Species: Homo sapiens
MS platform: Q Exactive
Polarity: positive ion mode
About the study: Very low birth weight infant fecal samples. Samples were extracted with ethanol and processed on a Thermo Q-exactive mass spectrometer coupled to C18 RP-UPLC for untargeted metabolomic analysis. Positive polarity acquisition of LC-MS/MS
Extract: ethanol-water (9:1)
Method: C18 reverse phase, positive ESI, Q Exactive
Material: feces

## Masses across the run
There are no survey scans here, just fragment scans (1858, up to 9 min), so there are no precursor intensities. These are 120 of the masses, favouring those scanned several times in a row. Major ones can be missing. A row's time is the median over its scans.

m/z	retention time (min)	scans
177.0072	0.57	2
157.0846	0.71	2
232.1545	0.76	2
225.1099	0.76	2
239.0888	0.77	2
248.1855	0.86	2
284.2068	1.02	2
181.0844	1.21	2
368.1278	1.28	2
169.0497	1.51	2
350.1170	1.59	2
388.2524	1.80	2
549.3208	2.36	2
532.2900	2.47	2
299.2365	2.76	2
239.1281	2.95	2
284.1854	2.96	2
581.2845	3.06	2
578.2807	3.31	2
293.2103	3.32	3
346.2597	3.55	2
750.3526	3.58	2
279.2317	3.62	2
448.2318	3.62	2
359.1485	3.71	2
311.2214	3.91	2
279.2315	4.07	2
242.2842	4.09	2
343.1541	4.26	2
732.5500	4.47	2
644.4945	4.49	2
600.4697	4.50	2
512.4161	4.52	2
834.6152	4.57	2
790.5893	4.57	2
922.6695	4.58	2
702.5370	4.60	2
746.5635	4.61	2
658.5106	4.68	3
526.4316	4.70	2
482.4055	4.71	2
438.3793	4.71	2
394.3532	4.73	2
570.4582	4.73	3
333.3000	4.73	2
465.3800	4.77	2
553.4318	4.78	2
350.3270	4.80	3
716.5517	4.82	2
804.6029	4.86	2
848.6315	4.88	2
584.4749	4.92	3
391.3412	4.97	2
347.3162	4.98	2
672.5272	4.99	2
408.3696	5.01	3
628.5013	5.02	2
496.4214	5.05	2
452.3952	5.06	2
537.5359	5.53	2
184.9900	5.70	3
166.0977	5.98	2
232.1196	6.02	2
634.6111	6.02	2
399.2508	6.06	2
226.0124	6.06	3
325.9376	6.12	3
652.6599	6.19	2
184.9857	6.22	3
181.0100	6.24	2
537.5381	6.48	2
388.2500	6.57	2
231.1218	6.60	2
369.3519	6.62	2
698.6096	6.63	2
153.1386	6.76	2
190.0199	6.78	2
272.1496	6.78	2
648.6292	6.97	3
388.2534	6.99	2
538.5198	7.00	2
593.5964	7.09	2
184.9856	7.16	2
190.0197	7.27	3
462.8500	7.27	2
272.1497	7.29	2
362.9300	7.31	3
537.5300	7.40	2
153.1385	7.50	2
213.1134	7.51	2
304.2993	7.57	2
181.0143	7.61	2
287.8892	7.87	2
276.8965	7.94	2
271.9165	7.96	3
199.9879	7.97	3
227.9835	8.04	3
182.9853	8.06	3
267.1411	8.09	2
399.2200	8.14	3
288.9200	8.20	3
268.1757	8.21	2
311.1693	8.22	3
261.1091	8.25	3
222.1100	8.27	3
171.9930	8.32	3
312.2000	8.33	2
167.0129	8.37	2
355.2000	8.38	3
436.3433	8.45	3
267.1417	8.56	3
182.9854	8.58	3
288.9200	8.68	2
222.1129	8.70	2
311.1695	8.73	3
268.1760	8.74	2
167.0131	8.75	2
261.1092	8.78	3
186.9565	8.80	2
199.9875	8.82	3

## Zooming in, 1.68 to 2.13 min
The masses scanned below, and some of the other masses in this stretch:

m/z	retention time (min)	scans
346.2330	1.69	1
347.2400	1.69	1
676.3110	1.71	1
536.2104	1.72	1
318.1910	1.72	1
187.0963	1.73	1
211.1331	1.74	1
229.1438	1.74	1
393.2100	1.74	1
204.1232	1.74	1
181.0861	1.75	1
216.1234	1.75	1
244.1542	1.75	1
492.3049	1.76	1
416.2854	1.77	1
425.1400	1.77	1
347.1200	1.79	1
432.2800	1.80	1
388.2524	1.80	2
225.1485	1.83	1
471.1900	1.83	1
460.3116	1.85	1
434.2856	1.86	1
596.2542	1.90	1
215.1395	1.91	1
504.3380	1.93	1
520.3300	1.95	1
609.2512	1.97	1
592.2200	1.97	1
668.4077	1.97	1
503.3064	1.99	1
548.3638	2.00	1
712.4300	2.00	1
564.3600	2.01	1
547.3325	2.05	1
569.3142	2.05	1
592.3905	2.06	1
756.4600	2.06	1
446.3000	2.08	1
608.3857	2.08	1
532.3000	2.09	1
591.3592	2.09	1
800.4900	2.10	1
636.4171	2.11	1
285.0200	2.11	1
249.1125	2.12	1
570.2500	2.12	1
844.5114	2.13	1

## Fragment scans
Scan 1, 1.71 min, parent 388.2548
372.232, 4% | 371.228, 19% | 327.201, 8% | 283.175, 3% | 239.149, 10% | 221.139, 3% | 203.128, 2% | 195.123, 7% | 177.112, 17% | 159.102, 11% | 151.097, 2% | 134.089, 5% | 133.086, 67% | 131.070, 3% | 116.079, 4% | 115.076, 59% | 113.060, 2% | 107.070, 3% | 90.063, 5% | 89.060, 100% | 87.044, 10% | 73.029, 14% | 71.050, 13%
Tentatively Octaethylene glycol, OCCOCCOCCOCCOCCOCCOCCOCCO (C16H34O9, [M+NH4]+). Likely class: Organooxygen compounds.
Annotated peaks:
- 71.050 = C4H7O+
- 73.029 = C3H5O2+
- 87.044 = C4H7O2+
- 89.060 = C4H9O2+
- 115.076 = C6H11O2+
- 133.086 = C6H13O3+
- 159.102 = C8H15O3+
- 177.112 = C8H17O4+
- 195.123 = C8H19O5+
- 239.149 = C10H23O6+
- 327.201 = C14H31O8+ (C2H7NO lost)
- 371.228 = C16H35O9+ (NH3 lost)
Chance of each structure for C16H34O9 [M+NH4]+:
- Octaethylene glycol, OCCOCCOCCOCCOCCOCCOCCOCCO 62%
- none of these 38%

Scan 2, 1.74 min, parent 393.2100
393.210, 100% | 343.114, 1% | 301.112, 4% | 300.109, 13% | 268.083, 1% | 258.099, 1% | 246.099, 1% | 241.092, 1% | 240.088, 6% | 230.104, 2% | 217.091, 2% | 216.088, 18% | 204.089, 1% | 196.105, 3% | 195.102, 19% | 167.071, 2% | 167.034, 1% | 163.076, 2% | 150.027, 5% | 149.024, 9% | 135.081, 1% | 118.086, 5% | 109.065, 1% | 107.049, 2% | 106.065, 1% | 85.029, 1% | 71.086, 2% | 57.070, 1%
Elutes with scan 1, and the two masses fit one molecule, C16H34O9, as [M+NH4]+ there and [M+Na]+ here. That would make the ion C16H34NaO9+.

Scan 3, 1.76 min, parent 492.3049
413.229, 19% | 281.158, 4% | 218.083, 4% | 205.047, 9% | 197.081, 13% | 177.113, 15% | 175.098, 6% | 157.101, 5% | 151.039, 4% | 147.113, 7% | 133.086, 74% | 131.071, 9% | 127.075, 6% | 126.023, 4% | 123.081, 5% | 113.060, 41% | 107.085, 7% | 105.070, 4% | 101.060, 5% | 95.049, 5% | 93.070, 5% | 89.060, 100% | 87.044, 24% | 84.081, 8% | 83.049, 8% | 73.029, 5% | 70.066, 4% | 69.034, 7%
Low-mass fragments fit 107.085 C8H11+, 93.070 C7H9+, 89.060 C4H9O2+, 87.044 C4H7O2+, 84.081 C5H10N+, 69.034 C4H5O+.

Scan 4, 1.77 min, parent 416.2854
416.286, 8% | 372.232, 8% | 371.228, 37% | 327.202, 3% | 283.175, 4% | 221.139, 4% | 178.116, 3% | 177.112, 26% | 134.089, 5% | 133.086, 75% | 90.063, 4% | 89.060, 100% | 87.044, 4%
Ion C18H42NO9+, likely [M+NH4]+ of C18H38O9; structure open. Likely class: Organooxygen compounds.
Annotated peaks:
- 89.060 = C4H9O2+
- 133.086 = C6H13O3+
- 177.112 = C8H17O4+
- 221.139 = C10H21O5+
- 371.228 = C16H35O9+ (C2H7N lost)
- 416.286 = C18H42NO9+ (precursor)
Chance of each structure for C18H38O9 [M+NH4]+:
- 3,6,9,12,15,18,21,24-octaoxahexacosan-1-ol, CCOCCOCCOCCOCCOCCOCCOCCOCCO 41%
- none of these 59%

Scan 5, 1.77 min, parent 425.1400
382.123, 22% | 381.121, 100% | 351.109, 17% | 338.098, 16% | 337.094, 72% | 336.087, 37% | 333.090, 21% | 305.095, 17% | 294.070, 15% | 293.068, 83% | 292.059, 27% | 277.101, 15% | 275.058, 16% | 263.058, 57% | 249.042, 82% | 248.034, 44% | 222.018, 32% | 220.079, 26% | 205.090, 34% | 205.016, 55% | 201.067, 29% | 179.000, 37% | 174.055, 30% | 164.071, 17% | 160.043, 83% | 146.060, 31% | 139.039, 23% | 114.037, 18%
No annotation.

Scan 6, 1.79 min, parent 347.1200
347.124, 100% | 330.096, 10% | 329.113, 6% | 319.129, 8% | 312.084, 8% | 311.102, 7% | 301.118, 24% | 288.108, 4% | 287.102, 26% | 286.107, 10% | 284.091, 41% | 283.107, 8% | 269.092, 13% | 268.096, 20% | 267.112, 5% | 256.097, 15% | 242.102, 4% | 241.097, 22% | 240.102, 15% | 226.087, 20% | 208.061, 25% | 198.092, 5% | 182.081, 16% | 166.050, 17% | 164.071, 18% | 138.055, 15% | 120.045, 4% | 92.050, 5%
Mass differences fit H2O + NH3 to 312.084. Low-mass fragments fit 92.050 C6H6N+. Tentative formulas, best first: C15H20N2NaO6+ 0.10.

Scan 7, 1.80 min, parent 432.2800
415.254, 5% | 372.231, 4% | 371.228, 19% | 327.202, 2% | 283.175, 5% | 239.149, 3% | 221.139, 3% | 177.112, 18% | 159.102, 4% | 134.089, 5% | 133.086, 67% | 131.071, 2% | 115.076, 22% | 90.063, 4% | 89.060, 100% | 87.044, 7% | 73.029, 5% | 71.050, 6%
[M+NH4]+ of C18H38O10, probably Nonaethylene glycol, OCCOCCOCCOCCOCCOCCOCCOCCOCCO. Likely class: Organooxygen compounds.
Annotated peaks:
- 71.050 = C4H7O+
- 73.029 = C3H5O2+
- 87.044 = C4H7O2+
- 89.060 = C4H9O2+ from *CCOCCO
- 115.076 = C6H11O2+
- 133.086 = C6H13O3+ from *CCOCCOCCO
- 177.112 = C8H17O4+ from *CCOCCOCCOCCO
- 283.175 = C12H27O7+ from *OCCOCCOCCOCCOCCOCCO
- 371.228 = C16H35O9+ from *OCCOCCOCCOCCOCCOCCOCCOCCO
- 415.254 = C18H39O10+ (NH3 lost)
Chance of each structure for C18H38O10 [M+NH4]+:
- Nonaethylene glycol, OCCOCCOCCOCCOCCOCCOCCOCCOCCO 86%
- none of these 14%

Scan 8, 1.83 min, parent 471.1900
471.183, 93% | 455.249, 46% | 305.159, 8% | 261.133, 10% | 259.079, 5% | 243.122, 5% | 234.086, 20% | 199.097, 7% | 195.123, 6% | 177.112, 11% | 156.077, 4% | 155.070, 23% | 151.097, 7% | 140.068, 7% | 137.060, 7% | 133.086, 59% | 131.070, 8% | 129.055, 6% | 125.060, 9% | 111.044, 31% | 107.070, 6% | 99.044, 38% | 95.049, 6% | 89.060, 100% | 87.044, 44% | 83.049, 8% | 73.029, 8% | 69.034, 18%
Low-mass fragments fit 107.070 C4H11O3+, 89.060 C4H9O2+, 87.044 C4H7O2+, 73.029 C3H5O2+, 69.034 C4H5O+.

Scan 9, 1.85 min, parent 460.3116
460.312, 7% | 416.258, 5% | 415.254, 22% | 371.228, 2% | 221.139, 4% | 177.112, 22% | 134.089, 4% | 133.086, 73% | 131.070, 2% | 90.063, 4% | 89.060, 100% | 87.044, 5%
Tentatively PEG-10EO, CCOCCOCCOCCOCCOCCOCCOCCOCCOCCO (C20H42O10, [M+NH4]+). Likely class: Organooxygen compounds.
Annotated peaks:
- 87.044 = C4H7O2+
- 89.060 = C4H9O2+
- 133.086 = C6H13O3+
- 177.112 = C8H17O4+
- 415.254 = C18H39O10+ (C2H7N lost)
- 460.312 = C20H46NO10+ (precursor)
Chance of each structure for C20H42O10 [M+NH4]+:
- PEG-10EO, CCOCCOCCOCCOCCOCCOCCOCCOCCOCCO 55%
- none of these 45%

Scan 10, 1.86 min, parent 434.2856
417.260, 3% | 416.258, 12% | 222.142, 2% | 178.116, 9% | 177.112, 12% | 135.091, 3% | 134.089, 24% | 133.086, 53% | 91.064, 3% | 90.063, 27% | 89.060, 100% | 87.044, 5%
Low-mass fragments fit 89.060 C4H9O2+, 87.044 C4H7O2+.

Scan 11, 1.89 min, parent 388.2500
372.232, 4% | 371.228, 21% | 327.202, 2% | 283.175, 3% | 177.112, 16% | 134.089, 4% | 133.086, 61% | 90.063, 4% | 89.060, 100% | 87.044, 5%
Low-mass fragments fit 89.060 C4H9O2+. Tentative formulas, best first: C20H38NO4S+ 0.15.

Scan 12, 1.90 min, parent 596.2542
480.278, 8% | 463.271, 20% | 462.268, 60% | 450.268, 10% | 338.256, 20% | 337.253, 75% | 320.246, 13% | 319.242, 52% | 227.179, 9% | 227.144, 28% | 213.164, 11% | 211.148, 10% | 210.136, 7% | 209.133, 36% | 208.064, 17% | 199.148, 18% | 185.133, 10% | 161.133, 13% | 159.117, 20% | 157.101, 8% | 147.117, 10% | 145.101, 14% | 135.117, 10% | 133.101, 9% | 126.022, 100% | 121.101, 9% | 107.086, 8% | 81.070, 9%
Tentatively 3-Sulfocholyltaurine, CC(CCC(=O)NCCS(=O)(=O)O)C1CCC2C3C(O)CC4CC(OS(=O)(=O)O)CCC4(C)C3CC(O)C12C or a related isomer (C26H45NO10S2, [M+H]+). Likely class: Steroids and steroid derivatives.
Annotated peaks:
- 81.070 = C6H9+
- 107.086 = C8H11+
- 121.101 = C9H13+
- 126.022 = C2H8NO3S+
- 133.101 = C10H13+
- 135.117 = C10H15+
- 145.101 = C11H13+
- 147.117 = C11H15+
- 157.101 = C12H13+
- 159.117 = C12H15+
- 161.133 = C12H17+
- 185.133 = C14H17+
- 199.148 = C15H19+
- 208.064 = C7H14NO4S+
- 209.133 = C16H17+
- 211.148 = C16H19+
- 213.164 = C16H21+
- 227.144 = C16H19O+
- 227.179 = C17H23+
- 319.242 = C24H31+
- 337.253 = C24H33O+
- 462.268 = C22H40NO9+
Chance of each structure for C26H45NO10S2 [M+H]+:
- 3-Sulfocholyltaurine, CC(CCC(=O)NCCS(=O)(=O)O)C1CCC2C3C(O)CC4CC(OS(=O)(=O)O)CCC4(C)C3CC(O)C12C 40%
- CC(CCC(=O)NCCS(=O)(=O)O)C1CCC2C3C(OS(=O)(=O)O)CC4CC(O)CCC4(C)C3CC(O)C12C 13%
- CC(CCC(=O)NCCS(=O)(=O)O)C1CCC2C3C(OS(=O)(=O)O)C(O)C4CC(O)CCC4(C)C3CCC12C 6%
- none of these 41%

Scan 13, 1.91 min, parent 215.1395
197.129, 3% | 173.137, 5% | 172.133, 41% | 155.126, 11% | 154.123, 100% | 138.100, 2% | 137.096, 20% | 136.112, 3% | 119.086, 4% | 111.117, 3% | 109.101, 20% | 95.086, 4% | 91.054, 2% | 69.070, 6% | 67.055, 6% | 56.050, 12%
[M+H]+ of C10H18N2O3, probably Dethiobiotin, CC1NC(=O)NC1CCCCCC(=O)O.
Annotated peaks:
- 56.050 = C3H6N+
- 67.055 = C5H7+
- 69.070 = C5H9+
- 95.086 = C7H11+
- 109.101 = C8H13+
- 137.096 = C9H13O+ (CH6N2O2 lost)
- 154.123 = C9H16NO+ (CH3NO2 lost)
- 172.133 = C9H18NO2+ (HNCO lost)
Chance of each structure for C10H18N2O3 [M+H]+:
- Dethiobiotin, CC1NC(=O)NC1CCCCCC(=O)O 78%
- none of these 22%

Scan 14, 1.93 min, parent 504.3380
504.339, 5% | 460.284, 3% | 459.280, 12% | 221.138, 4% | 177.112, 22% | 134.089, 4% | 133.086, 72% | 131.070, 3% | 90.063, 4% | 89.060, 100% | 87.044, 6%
Tentatively CCOCCOCCOCCOCCOCCOCCOCCOCCOCCOCCO (C22H46O11, [M+NH4]+). Likely class: Organooxygen compounds.
Annotated peaks:
- 87.044 = C4H7O2+
- 89.060 = C4H9O2+
- 133.086 = C6H13O3+
- 177.112 = C8H17O4+
- 221.138 = C10H21O5+
- 459.280 = C20H43O11+ (C2H7N lost)
- 504.339 = C22H50NO11+ (precursor)
Chance of each structure for C22H46O11 [M+NH4]+:
- CCOCCOCCOCCOCCOCCOCCOCCOCCOCCOCCO 64%
- OCCOCCOCCOCCOCCCCOCCOCCOCCOCCOCCO 3%
- none of these 33%

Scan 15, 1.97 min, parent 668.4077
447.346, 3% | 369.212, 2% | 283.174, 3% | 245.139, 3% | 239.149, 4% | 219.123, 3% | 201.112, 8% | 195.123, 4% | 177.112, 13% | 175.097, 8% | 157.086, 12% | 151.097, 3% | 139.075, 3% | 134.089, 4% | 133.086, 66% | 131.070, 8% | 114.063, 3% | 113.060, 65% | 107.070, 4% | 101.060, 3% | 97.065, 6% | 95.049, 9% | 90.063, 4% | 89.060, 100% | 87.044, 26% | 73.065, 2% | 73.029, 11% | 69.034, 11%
Low-mass fragments fit 89.060 C4H9O2+, 87.044 C4H7O2+, 73.029 C3H5O2+, 69.034 C4H5O+. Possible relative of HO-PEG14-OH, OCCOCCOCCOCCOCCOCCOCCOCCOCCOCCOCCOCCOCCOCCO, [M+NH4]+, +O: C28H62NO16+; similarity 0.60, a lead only.

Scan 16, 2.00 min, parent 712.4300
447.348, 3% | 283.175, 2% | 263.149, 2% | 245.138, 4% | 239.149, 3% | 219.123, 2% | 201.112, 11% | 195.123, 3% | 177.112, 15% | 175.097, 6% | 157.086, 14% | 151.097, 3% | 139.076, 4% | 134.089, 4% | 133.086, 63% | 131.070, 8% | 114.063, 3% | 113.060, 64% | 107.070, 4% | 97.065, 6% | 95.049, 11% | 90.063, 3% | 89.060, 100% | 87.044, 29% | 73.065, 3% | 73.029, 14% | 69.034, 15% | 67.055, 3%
Low-mass fragments fit 89.060 C4H9O2+, 87.044 C4H7O2+, 73.029 C3H5O2+, 69.034 C4H5O+. Tentative formulas, best first: C37H62NO12+ 0.09.

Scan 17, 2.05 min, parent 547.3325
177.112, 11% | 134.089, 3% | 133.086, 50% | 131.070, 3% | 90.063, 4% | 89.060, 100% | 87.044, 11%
[M+H]+ of C24H50O13, probably dodecaethylene glycol, OCCOCCOCCOCCOCCOCCOCCOCCOCCOCCOCCOCCO. Likely class: Organooxygen compounds.
Annotated peaks:
- 87.044 = C4H7O2+
- 89.060 = C4H9O2+ from *CCOCCO
- 133.086 = C6H13O3+ from *CCOCCOCCO
- 177.112 = C8H17O4+ from *CCOCCOCCOCCO
Chance of each structure for C24H50O13 [M+H]+:
- dodecaethylene glycol, OCCOCCOCCOCCOCCOCCOCCOCCOCCOCCOCCOCCO 84%
- none of these 16%

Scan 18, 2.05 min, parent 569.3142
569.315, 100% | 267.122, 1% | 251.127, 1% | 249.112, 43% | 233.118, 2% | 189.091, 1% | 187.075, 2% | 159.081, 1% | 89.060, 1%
Elutes with scan 17, and together they fit one molecule, C24H50O13, as [M+H]+ there and [M+Na]+ here. [M+Na]+ of C24H50O13, probably dodecaethylene glycol, OCCOCCOCCOCCOCCOCCOCCOCCOCCOCCOCCOCCO. Likely class: Organooxygen compounds. This ion alone may not settle the call.
Annotated peaks:
- 187.075 = C12H11O2+
- 233.118 = C14H17O3+
- 249.112 = C14H17O4+
- 569.315 = C24H50NaO13+ (precursor)

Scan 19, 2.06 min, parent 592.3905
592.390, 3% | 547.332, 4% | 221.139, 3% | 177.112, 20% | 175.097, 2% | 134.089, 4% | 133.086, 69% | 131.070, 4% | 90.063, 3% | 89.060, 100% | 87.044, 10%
Ion C26H58NO13+, likely [M+NH4]+ of C26H54O13; structure open. Likely class: Organooxygen compounds.
Annotated peaks:
- 87.044 = C4H7O2+
- 89.060 = C4H9O2+
- 133.086 = C6H13O3+
- 177.112 = C8H17O4+
- 592.390 = C26H58NO13+ (precursor)
Chance of each structure for C26H54O13 [M+NH4]+:
- CCOCCOCCOCCOCCOCCOCCOCCOCCOCCOCCOCCOCCO 43%
- OCCOCCOCCOCCOCCOCCCCOCCOCCOCCOCCOCCOCCO 5%
- none of these 52%

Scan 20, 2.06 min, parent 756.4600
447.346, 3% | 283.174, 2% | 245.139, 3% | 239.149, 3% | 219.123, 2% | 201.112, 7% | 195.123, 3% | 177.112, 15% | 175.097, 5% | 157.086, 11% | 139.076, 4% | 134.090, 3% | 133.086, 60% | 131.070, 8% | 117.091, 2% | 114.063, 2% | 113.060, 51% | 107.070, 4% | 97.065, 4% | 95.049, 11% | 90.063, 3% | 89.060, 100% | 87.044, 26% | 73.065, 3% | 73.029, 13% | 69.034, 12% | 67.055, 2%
Low-mass fragments fit 89.060 C4H9O2+, 87.044 C4H7O2+, 73.029 C3H5O2+, 69.034 C4H5O+.

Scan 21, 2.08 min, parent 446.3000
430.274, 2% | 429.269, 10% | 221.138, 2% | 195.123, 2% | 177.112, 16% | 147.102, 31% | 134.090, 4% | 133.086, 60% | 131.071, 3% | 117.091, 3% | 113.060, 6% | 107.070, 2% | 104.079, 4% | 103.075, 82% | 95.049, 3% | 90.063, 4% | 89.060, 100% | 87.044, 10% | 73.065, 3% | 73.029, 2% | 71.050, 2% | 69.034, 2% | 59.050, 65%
[M+NH4]+ of C19H40O10, probably nonaethylene glycol monomethyl ether, COCCOCCOCCOCCOCCOCCOCCOCCOCCO. Likely class: Organooxygen compounds.
Annotated peaks:
- 59.050 = C3H7O+
- 87.044 = C4H7O2+
- 89.060 = C4H9O2+
- 103.075 = C5H11O2+ from *CCOCCOC
- 113.060 = C6H9O2+
- 133.086 = C6H13O3+
- 147.102 = C7H15O3+ from *CCOCCOCCOC
- 177.112 = C8H17O4+
- 429.269 = C19H41O10+ (NH3 lost)
Chance of each structure for C19H40O10 [M+NH4]+:
- nonaethylene glycol monomethyl ether, COCCOCCOCCOCCOCCOCCOCCOCCOCCO 74%
- none of these 26%

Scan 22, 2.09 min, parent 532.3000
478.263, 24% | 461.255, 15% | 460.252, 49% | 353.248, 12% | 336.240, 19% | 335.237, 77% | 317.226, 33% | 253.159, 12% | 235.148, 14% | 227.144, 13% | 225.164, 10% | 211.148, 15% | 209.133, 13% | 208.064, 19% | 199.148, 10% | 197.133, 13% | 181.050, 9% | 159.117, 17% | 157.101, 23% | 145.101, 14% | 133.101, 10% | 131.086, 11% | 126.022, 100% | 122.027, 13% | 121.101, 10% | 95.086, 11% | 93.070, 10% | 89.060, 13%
Low-mass fragments fit 159.117 C12H15+, 157.101 C12H13+, 145.101 C11H13+, 133.101 C10H13+, 131.086 C10H11+, 121.101 C9H13+, 95.086 C7H11+, 93.070 C7H9+, 89.060 C4H9O2+. Tentative formulas, best first: C32H42N3O2S+ 0.12.

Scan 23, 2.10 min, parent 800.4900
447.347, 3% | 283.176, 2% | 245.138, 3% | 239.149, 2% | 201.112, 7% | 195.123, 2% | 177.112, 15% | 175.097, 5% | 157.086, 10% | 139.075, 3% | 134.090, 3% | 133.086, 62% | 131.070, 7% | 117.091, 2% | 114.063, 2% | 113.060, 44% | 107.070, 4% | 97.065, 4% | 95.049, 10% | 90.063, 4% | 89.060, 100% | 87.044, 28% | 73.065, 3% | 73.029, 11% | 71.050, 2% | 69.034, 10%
Low-mass fragments fit 89.060 C4H9O2+, 87.044 C4H7O2+, 73.029 C3H5O2+, 69.034 C4H5O+.

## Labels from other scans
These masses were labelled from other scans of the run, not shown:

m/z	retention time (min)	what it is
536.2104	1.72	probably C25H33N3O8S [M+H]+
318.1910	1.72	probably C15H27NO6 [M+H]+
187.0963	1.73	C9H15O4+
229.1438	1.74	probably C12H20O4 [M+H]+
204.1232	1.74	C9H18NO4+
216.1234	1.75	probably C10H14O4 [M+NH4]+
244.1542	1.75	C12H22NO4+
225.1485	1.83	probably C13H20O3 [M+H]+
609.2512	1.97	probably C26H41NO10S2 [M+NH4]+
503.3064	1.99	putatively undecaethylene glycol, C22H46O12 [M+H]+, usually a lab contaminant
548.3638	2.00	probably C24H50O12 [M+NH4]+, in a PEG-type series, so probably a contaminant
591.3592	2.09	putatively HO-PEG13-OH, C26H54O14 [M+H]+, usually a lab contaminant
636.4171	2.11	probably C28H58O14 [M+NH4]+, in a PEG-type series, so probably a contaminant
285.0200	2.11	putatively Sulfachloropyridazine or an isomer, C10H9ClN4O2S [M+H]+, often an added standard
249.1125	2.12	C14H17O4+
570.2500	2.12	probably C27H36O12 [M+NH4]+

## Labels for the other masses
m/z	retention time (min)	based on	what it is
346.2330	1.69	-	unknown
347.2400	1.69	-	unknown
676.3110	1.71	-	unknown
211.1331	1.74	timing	probably [M+H-H2O]+ of the molecule that gives 229.1438 (C12H20O4)
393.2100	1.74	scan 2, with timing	probably [M+Na]+ of the molecule that gives 388.2524 (tentatively Octaethylene glycol), usually a lab contaminant
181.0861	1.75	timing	probably [M+H-H2O]+ of the molecule that gives 216.1234 (C10H14O4)
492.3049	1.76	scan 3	unknown
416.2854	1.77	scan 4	probably C18H38O9 [M+NH4]+, in a PEG-type series, so probably a contaminant
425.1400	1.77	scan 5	unknown
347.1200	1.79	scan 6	unknown
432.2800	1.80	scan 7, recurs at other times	likely Nonaethylene glycol, C18H38O10 [M+NH4]+, usually a lab contaminant (perhaps background, or a peak's tail)
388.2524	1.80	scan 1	tentatively Octaethylene glycol, C16H34O9 [M+NH4]+, usually a lab contaminant
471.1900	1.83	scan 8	unknown
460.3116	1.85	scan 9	tentatively PEG-10EO, C20H42O10 [M+NH4]+, usually a lab contaminant
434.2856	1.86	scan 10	unknown
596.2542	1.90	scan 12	tentatively 3-Sulfocholyltaurine or an isomer, C26H45NO10S2 [M+H]+
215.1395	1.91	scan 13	likely Dethiobiotin, C10H18N2O3 [M+H]+
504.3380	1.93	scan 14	tentatively CCOCCOCCOCCOCCOCCOCCOCCOCCOCCOCCO, C22H46O11 [M+NH4]+, usually a lab contaminant
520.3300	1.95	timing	probably [M+NH4]+ of the molecule that gives 503.3064 (putatively undecaethylene glycol), usually a lab contaminant
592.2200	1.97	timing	probably [M+H]+ of the molecule that gives 609.2512 (C26H41NO10S2)
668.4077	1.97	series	likely a PEG-type polymer or detergent, one of a series with steps of C2H4O
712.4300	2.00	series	likely a PEG-type polymer or detergent, one of a series with steps of C2H4O
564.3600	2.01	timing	probably [M+NH4]+ of the molecule that gives 547.3325 (likely dodecaethylene glycol), usually a lab contaminant
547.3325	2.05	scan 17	likely dodecaethylene glycol, C24H50O13 [M+H]+, usually a lab contaminant
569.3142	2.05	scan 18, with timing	probably [M+Na]+ of the molecule that gives 547.3325 (likely dodecaethylene glycol), usually a lab contaminant
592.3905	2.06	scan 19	probably C26H54O13 [M+NH4]+, in a PEG-type series, so probably a contaminant
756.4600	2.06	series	likely a PEG-type polymer or detergent, one of a series with steps of C2H4O
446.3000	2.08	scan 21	likely nonaethylene glycol monomethyl ether, C19H40O10 [M+NH4]+, usually a lab contaminant
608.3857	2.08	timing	probably [M+NH4]+ of the molecule that gives 591.3592 (putatively HO-PEG13-OH), usually a lab contaminant
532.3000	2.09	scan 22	unknown
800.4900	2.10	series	likely a PEG-type polymer or detergent, one of a series with steps of C2H4O
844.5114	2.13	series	likely a PEG-type polymer or detergent, one of a series with steps of C2H4O

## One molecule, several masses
- At 1.74 min, 2 masses probably come from one molecule, C12H20O4: 229.1438 [M+H]+ and 211.1331 [M+H-H2O]+.
- At 1.75 min, 2 masses probably come from one molecule, C10H14O4: 216.1234 [M+NH4]+ and 181.0861 [M+H-H2O]+.
- At 1.80 min, 2 masses probably come from one molecule, tentatively Octaethylene glycol (C16H34O9), usually a lab contaminant: 388.2524 [M+NH4]+ and 393.2100 [M+Na]+.
- At 1.97 min, 2 masses probably come from one molecule, C26H41NO10S2: 609.2512 [M+NH4]+ and 592.2200 [M+H]+.
- At 1.99 min, 2 masses probably come from one molecule, putatively undecaethylene glycol (C22H46O12), usually a lab contaminant: 503.3064 [M+H]+ and 520.3300 [M+NH4]+.
- At 2.05 min, 3 masses probably come from one molecule, likely dodecaethylene glycol (C24H50O13), usually a lab contaminant: 547.3325 [M+H]+, 569.3142 [M+Na]+ and 564.3600 [M+NH4]+.
- At 2.09 min, 2 masses probably come from one molecule, putatively HO-PEG13-OH (C26H54O14), usually a lab contaminant: 591.3592 [M+H]+ and 608.3857 [M+NH4]+.